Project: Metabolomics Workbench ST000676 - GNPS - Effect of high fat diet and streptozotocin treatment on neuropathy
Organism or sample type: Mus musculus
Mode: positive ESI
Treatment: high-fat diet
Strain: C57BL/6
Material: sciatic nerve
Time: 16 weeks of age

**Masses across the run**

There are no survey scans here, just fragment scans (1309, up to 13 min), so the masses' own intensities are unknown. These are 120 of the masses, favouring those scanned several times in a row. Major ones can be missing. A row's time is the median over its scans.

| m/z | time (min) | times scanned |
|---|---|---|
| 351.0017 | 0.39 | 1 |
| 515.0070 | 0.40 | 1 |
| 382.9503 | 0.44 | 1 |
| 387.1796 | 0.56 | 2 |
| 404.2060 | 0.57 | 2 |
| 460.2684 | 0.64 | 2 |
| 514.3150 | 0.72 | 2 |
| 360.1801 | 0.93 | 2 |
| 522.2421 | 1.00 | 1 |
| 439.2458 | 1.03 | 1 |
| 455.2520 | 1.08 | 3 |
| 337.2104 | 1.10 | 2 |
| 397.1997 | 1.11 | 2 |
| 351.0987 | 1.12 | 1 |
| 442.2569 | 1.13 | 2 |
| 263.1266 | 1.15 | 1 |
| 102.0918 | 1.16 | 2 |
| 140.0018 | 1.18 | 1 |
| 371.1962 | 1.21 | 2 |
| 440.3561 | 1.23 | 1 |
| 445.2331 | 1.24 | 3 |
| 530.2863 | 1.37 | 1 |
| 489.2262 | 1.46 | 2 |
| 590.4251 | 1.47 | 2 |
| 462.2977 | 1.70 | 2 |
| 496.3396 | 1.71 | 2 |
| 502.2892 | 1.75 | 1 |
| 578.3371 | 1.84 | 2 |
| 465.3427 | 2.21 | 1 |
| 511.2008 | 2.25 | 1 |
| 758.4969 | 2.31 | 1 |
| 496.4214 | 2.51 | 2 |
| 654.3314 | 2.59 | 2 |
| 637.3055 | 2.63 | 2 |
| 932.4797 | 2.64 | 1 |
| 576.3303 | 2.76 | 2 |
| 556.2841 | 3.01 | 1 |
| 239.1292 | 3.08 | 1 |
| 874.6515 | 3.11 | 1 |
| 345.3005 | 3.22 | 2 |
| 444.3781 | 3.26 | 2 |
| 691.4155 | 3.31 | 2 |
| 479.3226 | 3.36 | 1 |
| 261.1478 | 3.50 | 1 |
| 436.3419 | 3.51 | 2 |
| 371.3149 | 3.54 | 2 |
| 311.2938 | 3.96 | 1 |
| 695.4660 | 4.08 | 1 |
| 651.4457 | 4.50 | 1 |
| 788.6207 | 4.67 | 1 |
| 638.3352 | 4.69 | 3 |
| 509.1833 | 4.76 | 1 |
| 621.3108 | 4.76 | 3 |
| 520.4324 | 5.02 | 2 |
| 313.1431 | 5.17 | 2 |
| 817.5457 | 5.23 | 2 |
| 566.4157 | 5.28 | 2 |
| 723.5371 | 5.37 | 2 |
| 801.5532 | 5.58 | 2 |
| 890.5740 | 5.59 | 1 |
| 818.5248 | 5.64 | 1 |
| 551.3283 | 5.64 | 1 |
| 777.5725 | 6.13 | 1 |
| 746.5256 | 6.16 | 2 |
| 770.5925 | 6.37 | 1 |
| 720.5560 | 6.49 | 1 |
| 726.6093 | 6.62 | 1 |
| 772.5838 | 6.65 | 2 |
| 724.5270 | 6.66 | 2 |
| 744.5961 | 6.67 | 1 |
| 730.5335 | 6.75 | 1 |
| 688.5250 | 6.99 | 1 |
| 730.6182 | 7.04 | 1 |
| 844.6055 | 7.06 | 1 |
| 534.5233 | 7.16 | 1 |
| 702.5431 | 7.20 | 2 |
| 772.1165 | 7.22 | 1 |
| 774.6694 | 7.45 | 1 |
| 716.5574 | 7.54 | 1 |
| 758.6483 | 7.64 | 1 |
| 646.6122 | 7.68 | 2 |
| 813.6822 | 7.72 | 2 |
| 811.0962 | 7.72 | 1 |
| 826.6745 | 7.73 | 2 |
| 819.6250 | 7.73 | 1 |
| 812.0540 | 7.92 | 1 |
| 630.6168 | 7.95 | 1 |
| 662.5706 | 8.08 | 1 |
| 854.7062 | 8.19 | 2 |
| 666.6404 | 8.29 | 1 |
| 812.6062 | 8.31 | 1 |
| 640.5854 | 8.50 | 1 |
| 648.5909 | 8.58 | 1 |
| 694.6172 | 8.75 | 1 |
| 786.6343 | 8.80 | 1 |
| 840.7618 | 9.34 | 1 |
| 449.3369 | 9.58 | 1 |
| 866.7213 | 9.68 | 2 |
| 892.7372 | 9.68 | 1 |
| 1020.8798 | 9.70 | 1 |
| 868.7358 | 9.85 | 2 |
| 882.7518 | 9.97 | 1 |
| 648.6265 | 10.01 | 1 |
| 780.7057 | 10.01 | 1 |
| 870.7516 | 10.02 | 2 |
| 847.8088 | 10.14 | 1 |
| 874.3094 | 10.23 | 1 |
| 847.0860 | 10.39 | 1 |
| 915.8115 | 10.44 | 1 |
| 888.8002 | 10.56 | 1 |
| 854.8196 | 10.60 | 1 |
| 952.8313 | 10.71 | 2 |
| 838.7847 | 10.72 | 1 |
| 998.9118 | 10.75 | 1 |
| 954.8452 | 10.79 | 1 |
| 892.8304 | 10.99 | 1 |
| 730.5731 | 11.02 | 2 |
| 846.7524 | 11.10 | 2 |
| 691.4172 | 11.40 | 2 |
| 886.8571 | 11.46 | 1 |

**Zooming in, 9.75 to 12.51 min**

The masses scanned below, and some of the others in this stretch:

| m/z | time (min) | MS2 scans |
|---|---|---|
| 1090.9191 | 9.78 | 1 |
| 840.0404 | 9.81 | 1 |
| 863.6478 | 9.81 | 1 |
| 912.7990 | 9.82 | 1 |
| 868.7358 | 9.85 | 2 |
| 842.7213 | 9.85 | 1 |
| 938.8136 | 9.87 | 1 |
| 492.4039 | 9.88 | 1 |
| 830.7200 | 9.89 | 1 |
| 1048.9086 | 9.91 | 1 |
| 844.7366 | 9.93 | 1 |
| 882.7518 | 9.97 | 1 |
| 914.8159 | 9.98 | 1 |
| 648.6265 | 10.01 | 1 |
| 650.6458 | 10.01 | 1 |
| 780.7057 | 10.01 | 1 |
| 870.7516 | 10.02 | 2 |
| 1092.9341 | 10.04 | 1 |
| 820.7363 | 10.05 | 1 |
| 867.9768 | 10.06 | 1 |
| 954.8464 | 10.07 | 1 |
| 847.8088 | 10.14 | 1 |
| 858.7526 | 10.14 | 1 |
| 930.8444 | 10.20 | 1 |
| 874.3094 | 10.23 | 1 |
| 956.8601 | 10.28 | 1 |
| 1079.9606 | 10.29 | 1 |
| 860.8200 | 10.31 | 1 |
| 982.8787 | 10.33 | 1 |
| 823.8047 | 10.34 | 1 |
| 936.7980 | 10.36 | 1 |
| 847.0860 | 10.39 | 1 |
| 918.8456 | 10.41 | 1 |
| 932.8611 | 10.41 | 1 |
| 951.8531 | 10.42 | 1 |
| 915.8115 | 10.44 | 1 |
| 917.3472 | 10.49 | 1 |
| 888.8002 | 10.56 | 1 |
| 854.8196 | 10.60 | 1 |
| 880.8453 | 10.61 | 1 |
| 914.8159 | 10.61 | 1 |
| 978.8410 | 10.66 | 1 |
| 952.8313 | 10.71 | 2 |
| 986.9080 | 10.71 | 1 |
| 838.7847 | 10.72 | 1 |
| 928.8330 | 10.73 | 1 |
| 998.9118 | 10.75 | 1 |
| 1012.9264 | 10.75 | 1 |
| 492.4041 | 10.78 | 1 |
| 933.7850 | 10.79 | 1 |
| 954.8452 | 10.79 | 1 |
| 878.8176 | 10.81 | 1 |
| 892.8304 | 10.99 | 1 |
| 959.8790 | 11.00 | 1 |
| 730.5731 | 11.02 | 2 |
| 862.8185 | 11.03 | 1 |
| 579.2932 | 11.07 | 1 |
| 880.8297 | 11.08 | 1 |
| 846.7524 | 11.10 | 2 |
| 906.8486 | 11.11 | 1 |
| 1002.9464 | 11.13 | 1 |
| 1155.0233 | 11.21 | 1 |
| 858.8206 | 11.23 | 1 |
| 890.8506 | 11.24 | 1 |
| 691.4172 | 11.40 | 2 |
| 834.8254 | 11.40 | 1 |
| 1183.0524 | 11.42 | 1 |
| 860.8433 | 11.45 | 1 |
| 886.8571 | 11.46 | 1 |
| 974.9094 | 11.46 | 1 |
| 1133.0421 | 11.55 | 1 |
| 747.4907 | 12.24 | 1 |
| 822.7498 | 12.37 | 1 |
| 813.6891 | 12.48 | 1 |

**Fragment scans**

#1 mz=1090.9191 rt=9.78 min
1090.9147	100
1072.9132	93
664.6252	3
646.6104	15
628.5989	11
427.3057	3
[M+H]+ of C66H123NO10; a weak lead is CCCCCCC=CCCCCCCCCCC(=O)OC1C(OCC(NC(=O)C(O)CCCCCCCCCCCCCCC=CCCCCCCCC)C(O)C=CCCCCCCCCCCC)OC(CO)C(O)C1O or something close to it. Estimated probability 0.53. Class: Sphingolipids.
Annotated peaks: 646.6104: C42H80NO3+; 1072.9132: C66H122NO9+ loss of H2O; 1090.9147: precursor

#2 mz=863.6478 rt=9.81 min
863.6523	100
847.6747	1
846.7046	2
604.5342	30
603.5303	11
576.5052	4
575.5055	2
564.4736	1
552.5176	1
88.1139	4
Tentative composition C53H92KO6+.
Annotated peaks: 575.5055: C37H67O4+; 576.5052: C39H69K+•; 603.5303: C39H71O4+; 604.5342: C41H73K+•; 863.6523: precursor

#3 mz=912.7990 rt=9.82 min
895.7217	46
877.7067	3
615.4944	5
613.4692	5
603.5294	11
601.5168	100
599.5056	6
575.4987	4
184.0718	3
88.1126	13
Ion formula C58H106NO6+; adduct and structure open. Estimated probability 0.98.
Annotated peaks: 575.4987: C37H67O4+; 599.5056: C39H67O4+; 601.5168: C39H69O4+; 603.5294: C39H71O4+; 615.4944: C39H67O5+

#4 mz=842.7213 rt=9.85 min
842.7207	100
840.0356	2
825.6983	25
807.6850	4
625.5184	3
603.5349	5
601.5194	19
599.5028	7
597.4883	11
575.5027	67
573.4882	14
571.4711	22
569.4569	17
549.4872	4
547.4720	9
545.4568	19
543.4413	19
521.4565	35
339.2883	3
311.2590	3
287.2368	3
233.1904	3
triacylglycerol; TG 50:5; C53H92O6; [M+NH4]+.
Annotated peaks: 233.1904: C16H25O+; 287.2368: C20H31O+; 339.2883: C21H39O3+; 521.4565: C33H61O4+; 543.4413: C35H59O4+; 545.4568: C35H61O4+; 547.4720: C35H63O4+; 549.4872: C35H65O4+; 569.4569: C37H61O4+; 571.4711: C37H63O4+; 573.4882: C37H65O4+; 575.5027: C37H67O4+; 597.4883: C39H65O4+; 599.5028: C39H67O4+; 601.5194: C39H69O4+; 603.5349: C39H71O4+; 625.5184: C41H69O4+; 807.6850: C53H91O5+ loss of H2O + NH3; 825.6983: C53H93O6+ loss of NH3; 842.7207: precursor

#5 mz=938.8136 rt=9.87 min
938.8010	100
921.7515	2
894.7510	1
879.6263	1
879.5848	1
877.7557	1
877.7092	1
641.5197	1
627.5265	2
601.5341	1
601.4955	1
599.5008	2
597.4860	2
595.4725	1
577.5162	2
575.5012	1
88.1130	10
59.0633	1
Tentative composition C60H108NO6+. Estimated probability 0.80. Class: Glycerolipids.
Annotated peaks: 575.5012: C37H67O4+; 577.5162: C37H69O4+; 595.4725: C39H63O4+; 597.4860: C39H65O4+; 599.5008: C39H67O4+; 894.7510: C57H100NO6+ loss of C3H8

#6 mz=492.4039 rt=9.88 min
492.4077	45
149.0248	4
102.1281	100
Tentative composition C30H54NO4+. Estimated probability 0.74.
Annotated peaks: 102.1281: C6H16N+; 492.4077: precursor

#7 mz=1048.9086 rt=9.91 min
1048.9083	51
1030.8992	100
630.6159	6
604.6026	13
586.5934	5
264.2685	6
Tentative composition C64H122NO9+. Estimated probability 0.89. Class: Sphingolipids.
Annotated peaks: 264.2685: C18H34N+; 586.5934: C40H76NO+; 604.6026: C40H78NO2+; 630.6159: C42H80NO2+; 1030.8992: C64H120NO8+ loss of H2O; 1048.9083: precursor

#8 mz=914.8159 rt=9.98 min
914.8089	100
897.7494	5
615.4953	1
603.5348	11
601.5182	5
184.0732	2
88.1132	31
Ion formula C58H108NO6+; adduct and structure open.

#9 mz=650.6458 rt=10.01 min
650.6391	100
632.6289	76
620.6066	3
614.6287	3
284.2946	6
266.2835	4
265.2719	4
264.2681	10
Likely formula C42H83NO3 ([M+H]+, ion C42H84NO3+). Estimated probability 0.96. Class: Sphingolipids.
Annotated peaks: 264.2681: C18H34N+; 266.2835: C18H36N+; 284.2946: C18H38NO+; 632.6289: C42H82NO2+ loss of H2O; 650.6391: precursor

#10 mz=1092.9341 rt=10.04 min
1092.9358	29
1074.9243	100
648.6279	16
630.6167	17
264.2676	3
Likely formula C66H125NO10 ([M+H]+, ion C66H126NO10+). Estimated probability 0.99. Class: Sphingolipids.
Annotated peaks: 630.6167: C42H80NO2+; 648.6279: C42H82NO3+; 1074.9243: C66H124NO9+ loss of H2O; 1092.9358: precursor
Ranked candidates for C66H125NO10 [M+H]+: CCCCCCC=CCCCCCCCCCC(=O)OC1C(OCC(NC(=O)C(O)CCCCCCCCCCCCCCCCCCCCCC)C(O)C=CCCCCCCCCCCCCC)OC(CO)C(O)C1O 0.15; none of these 0.85

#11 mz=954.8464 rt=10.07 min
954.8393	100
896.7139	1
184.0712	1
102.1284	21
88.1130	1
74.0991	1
Tentative composition C61H112NO6+. A better scan would help confirm this. Estimated probability 0.89.

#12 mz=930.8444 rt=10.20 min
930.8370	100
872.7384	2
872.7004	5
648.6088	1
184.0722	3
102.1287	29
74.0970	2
Small ions: 102.1287 C6H16N+, 74.0970 C4H12N+.

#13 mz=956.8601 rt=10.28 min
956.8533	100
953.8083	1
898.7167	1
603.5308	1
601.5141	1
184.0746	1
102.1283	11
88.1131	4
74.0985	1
Small ions: 102.1283 C6H16N+, 88.1131 C5H14N+.

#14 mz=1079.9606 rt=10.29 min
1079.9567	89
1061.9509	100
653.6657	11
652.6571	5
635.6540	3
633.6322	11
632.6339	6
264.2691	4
Likely formula C66H127NO9 ([M+H]+, ion C66H128NO9+). What was isolated is the M+1 isotope of that ion. Estimated probability 0.80.

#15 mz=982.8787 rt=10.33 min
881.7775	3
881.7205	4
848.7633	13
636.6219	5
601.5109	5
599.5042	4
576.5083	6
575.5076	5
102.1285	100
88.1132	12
Ion formula C63H116NO6+; adduct and structure open. Estimated probability 0.98. Class: Glycerolipids. A better scan would help confirm this.
Annotated peaks: 848.7633: C53H102NO6+

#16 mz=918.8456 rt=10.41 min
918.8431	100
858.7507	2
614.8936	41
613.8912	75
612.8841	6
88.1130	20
Tentative composition C58H112NO6+.

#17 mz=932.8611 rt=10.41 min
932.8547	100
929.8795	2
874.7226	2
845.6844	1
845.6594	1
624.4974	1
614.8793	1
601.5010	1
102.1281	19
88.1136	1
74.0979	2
Tentative composition C59H114NO6+. A better scan would help confirm this. Estimated probability 0.73.

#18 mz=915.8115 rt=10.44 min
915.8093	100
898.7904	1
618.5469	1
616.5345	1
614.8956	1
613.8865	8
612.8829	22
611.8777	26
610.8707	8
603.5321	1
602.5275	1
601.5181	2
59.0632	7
Tentative composition C57H107N2O6+. This ion alone may not settle the call.

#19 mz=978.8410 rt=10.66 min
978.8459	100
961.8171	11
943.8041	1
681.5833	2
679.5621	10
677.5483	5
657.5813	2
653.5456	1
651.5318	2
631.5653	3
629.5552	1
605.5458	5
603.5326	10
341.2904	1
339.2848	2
[M+NH4]+ of TG 60:7, C63H108O6 (rule-based lipid annotation).
Annotated peaks: 603.5326: C39H71O4+; 605.5458: C39H73O4+; 631.5653: C41H75O4+; 651.5318: C43H71O4+; 653.5456: C43H73O4+; 657.5813: C43H77O4+; 677.5483: C45H73O4+; 679.5621: C45H75O4+; 681.5833: C45H77O4+; 943.8041: C63H107O5+ loss of H2O + NH3; 961.8171: C63H109O6+ loss of NH3; 978.8459: precursor

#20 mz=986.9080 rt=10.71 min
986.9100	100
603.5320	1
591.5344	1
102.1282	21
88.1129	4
Tentative composition C63H120NO6+. Estimated probability 0.80.
Annotated peaks: 603.5320: C39H71O4+; 986.9100: precursor

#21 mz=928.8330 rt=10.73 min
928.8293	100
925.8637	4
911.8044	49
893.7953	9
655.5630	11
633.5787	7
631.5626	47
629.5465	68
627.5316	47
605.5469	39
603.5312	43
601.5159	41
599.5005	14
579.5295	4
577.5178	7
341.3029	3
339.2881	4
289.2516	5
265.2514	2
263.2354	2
Level 3: TG 56:4 | C59H106O6 | [M+NH4]+.
Annotated peaks: 289.2516: C20H33O+; 339.2881: C21H39O3+; 577.5178: C37H69O4+; 579.5295: C37H71O4+; 599.5005: C39H67O4+; 601.5159: C39H69O4+; 603.5312: C39H71O4+; 605.5469: C39H73O4+; 627.5316: C41H71O4+; 629.5465: C41H73O4+; 631.5626: C41H75O4+; 633.5787: C41H77O4+; 655.5630: C43H75O4+; 893.7953: C59H105O5+ loss of H2O + NH3; 911.8044: C59H107O6+ loss of NH3; 928.8293: precursor

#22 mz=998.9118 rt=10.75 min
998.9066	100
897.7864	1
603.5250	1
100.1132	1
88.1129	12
Tentative composition C64H120NO6+. A better scan would help confirm this. Estimated probability 0.72.
Annotated peaks: 897.7864: C58H105O6+; 998.9066: precursor

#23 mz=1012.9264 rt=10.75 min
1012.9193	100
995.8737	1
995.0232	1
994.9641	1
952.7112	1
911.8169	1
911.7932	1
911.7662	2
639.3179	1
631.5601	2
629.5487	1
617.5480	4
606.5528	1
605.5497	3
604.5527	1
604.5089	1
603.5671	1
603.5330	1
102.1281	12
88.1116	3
Ion formula C65H122NO6+; adduct and structure open. Estimated probability 0.98.
Annotated peaks: 603.5330: C39H71O4+; 603.5671: C40H75O3+; 604.5527: C35H74NO6+; 605.5497: C39H73O4+; 617.5480: C40H73O4+; 629.5487: C41H73O4+; 1012.9193: precursor

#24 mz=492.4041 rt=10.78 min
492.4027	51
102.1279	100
Tentative composition C30H54NO4+. Estimated probability 0.74.
Annotated peaks: 102.1279: C6H16N+; 492.4027: precursor

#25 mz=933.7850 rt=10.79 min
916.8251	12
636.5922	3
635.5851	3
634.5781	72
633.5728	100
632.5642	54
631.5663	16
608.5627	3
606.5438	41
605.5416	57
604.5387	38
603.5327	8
Appears at about the same time as scan 21, and together they fit one molecule, C59H106O6, as [M+NH4]+ there and [M+Na]+ here. So this ion is probably C59H106NaO6+.

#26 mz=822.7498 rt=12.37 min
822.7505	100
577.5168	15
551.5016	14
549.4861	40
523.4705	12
triacylglycerol; TG 48:1; C51H96O6; [M+NH4]+.
Annotated peaks: 523.4705: C33H63O4+; 549.4861: C35H65O4+; 551.5016: C35H67O4+; 577.5168: C37H69O4+; 822.7505: precursor

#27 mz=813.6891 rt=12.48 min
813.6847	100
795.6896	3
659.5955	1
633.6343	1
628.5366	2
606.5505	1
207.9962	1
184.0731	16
Likely formula C47H93N2O6P ([M+H]+, ion C47H94N2O6P+). Estimated probability 0.96. Class: Sphingolipids.
Annotated peaks: 184.0731: C5H15NO4P+; 633.6343: C46H81+; 813.6847: precursor

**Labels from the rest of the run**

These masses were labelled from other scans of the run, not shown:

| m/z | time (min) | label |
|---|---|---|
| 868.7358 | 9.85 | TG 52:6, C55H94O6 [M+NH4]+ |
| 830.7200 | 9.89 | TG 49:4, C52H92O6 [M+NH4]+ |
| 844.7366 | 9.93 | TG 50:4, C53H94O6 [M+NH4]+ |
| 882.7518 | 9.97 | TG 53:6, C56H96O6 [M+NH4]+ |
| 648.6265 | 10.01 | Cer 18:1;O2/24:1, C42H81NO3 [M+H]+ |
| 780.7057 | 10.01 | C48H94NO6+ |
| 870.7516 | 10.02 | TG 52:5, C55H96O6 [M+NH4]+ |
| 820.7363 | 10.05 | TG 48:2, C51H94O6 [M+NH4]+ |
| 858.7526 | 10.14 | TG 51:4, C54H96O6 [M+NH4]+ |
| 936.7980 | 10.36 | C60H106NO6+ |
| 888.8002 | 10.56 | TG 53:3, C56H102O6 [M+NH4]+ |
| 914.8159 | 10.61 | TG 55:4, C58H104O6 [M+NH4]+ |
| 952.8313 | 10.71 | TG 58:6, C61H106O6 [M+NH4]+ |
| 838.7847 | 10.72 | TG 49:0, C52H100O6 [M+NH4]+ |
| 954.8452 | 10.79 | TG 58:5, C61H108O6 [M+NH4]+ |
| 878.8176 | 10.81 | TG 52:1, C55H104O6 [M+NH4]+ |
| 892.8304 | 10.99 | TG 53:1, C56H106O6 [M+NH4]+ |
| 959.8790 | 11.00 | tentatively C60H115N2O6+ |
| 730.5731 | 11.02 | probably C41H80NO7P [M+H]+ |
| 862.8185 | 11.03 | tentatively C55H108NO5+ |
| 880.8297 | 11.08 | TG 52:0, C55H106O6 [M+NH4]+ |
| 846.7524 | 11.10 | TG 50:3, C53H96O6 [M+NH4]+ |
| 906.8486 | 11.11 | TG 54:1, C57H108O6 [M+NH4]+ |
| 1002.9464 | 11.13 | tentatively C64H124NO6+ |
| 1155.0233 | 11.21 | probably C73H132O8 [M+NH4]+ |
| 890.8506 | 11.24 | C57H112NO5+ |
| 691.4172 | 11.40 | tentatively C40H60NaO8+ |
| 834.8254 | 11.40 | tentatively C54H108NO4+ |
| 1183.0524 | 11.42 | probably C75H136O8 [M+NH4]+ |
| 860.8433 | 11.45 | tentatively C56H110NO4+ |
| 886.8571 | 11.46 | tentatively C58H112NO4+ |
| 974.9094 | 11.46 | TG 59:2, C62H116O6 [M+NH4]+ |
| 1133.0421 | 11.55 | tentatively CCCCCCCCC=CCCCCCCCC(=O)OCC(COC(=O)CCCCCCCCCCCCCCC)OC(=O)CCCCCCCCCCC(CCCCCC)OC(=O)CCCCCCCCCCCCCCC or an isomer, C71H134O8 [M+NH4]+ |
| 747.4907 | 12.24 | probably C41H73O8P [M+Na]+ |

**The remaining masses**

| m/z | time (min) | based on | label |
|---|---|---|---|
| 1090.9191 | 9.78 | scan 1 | tentatively CCCCCCC=CCCCCCCCCCC(=O)OC1C(OCC(NC(=O)C(O)CCCCCCCCCCCCCCC=CCCCCCCCC)C(O)C=CCCCCCCCCCCC)OC(CO)C(O)C1O or an isomer, C66H123NO10 [M+H]+ |
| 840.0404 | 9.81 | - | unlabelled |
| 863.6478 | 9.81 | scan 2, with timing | probably [M+K]+ of the molecule that gives 842.7213 (TG 50:5) |
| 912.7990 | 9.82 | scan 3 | C58H106NO6+ |
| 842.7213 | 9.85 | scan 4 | TG 50:5, C53H92O6 [M+NH4]+ |
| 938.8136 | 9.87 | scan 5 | tentatively C60H108NO6+ |
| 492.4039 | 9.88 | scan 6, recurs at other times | tentatively C30H54NO4+ (perhaps background, or a peak's tail) |
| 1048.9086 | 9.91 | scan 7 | tentatively C64H122NO9+ |
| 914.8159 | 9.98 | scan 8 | probably C58H108NO6+ |
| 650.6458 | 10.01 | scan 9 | probably C42H83NO3 [M+H]+ |
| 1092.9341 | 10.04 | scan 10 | probably C66H125NO10 [M+H]+ |
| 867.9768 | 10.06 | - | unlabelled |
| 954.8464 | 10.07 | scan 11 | tentatively C61H112NO6+ |
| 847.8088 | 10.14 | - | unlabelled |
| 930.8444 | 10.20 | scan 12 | unlabelled |
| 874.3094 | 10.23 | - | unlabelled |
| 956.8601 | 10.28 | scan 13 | unlabelled |
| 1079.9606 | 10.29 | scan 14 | perhaps an isotope peak of C66H128NO9+ |
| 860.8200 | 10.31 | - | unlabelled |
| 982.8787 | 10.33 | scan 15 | probably C63H116NO6+ |
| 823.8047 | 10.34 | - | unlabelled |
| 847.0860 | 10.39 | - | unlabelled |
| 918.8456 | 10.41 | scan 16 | tentatively C58H112NO6+ |
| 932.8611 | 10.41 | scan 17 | tentatively C59H114NO6+ |
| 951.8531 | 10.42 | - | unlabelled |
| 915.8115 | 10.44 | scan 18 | tentatively C57H107N2O6+ |
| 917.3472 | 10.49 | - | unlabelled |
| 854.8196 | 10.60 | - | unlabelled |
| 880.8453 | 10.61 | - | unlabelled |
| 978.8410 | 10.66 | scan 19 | TG 60:7, C63H108O6 [M+NH4]+ |
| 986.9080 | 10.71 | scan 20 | tentatively C63H120NO6+ |
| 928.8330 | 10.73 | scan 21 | TG 56:4, C59H106O6 [M+NH4]+ |
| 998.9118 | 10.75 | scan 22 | tentatively C64H120NO6+ |
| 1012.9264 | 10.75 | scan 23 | C65H122NO6+ |
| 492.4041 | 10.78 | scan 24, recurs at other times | tentatively C30H54NO4+ (perhaps background, or a peak's tail) |
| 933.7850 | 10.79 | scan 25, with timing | probably [M+Na]+ of the molecule that gives 928.8330 (TG 56:4) |
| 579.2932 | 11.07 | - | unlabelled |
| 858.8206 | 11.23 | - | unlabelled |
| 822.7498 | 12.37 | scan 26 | TG 48:1, C51H96O6 [M+NH4]+ |
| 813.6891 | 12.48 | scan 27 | probably C47H93N2O6P [M+H]+ |

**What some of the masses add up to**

- At 9.85 min, 2 masses probably come from one molecule, TG 50:5 (C53H92O6): 842.7213 [M+NH4]+ and 863.6478 [M+K]+.
- At 10.73 min, 2 masses probably come from one molecule, TG 56:4 (C59H106O6): 928.8330 [M+NH4]+ and 933.7850 [M+Na]+.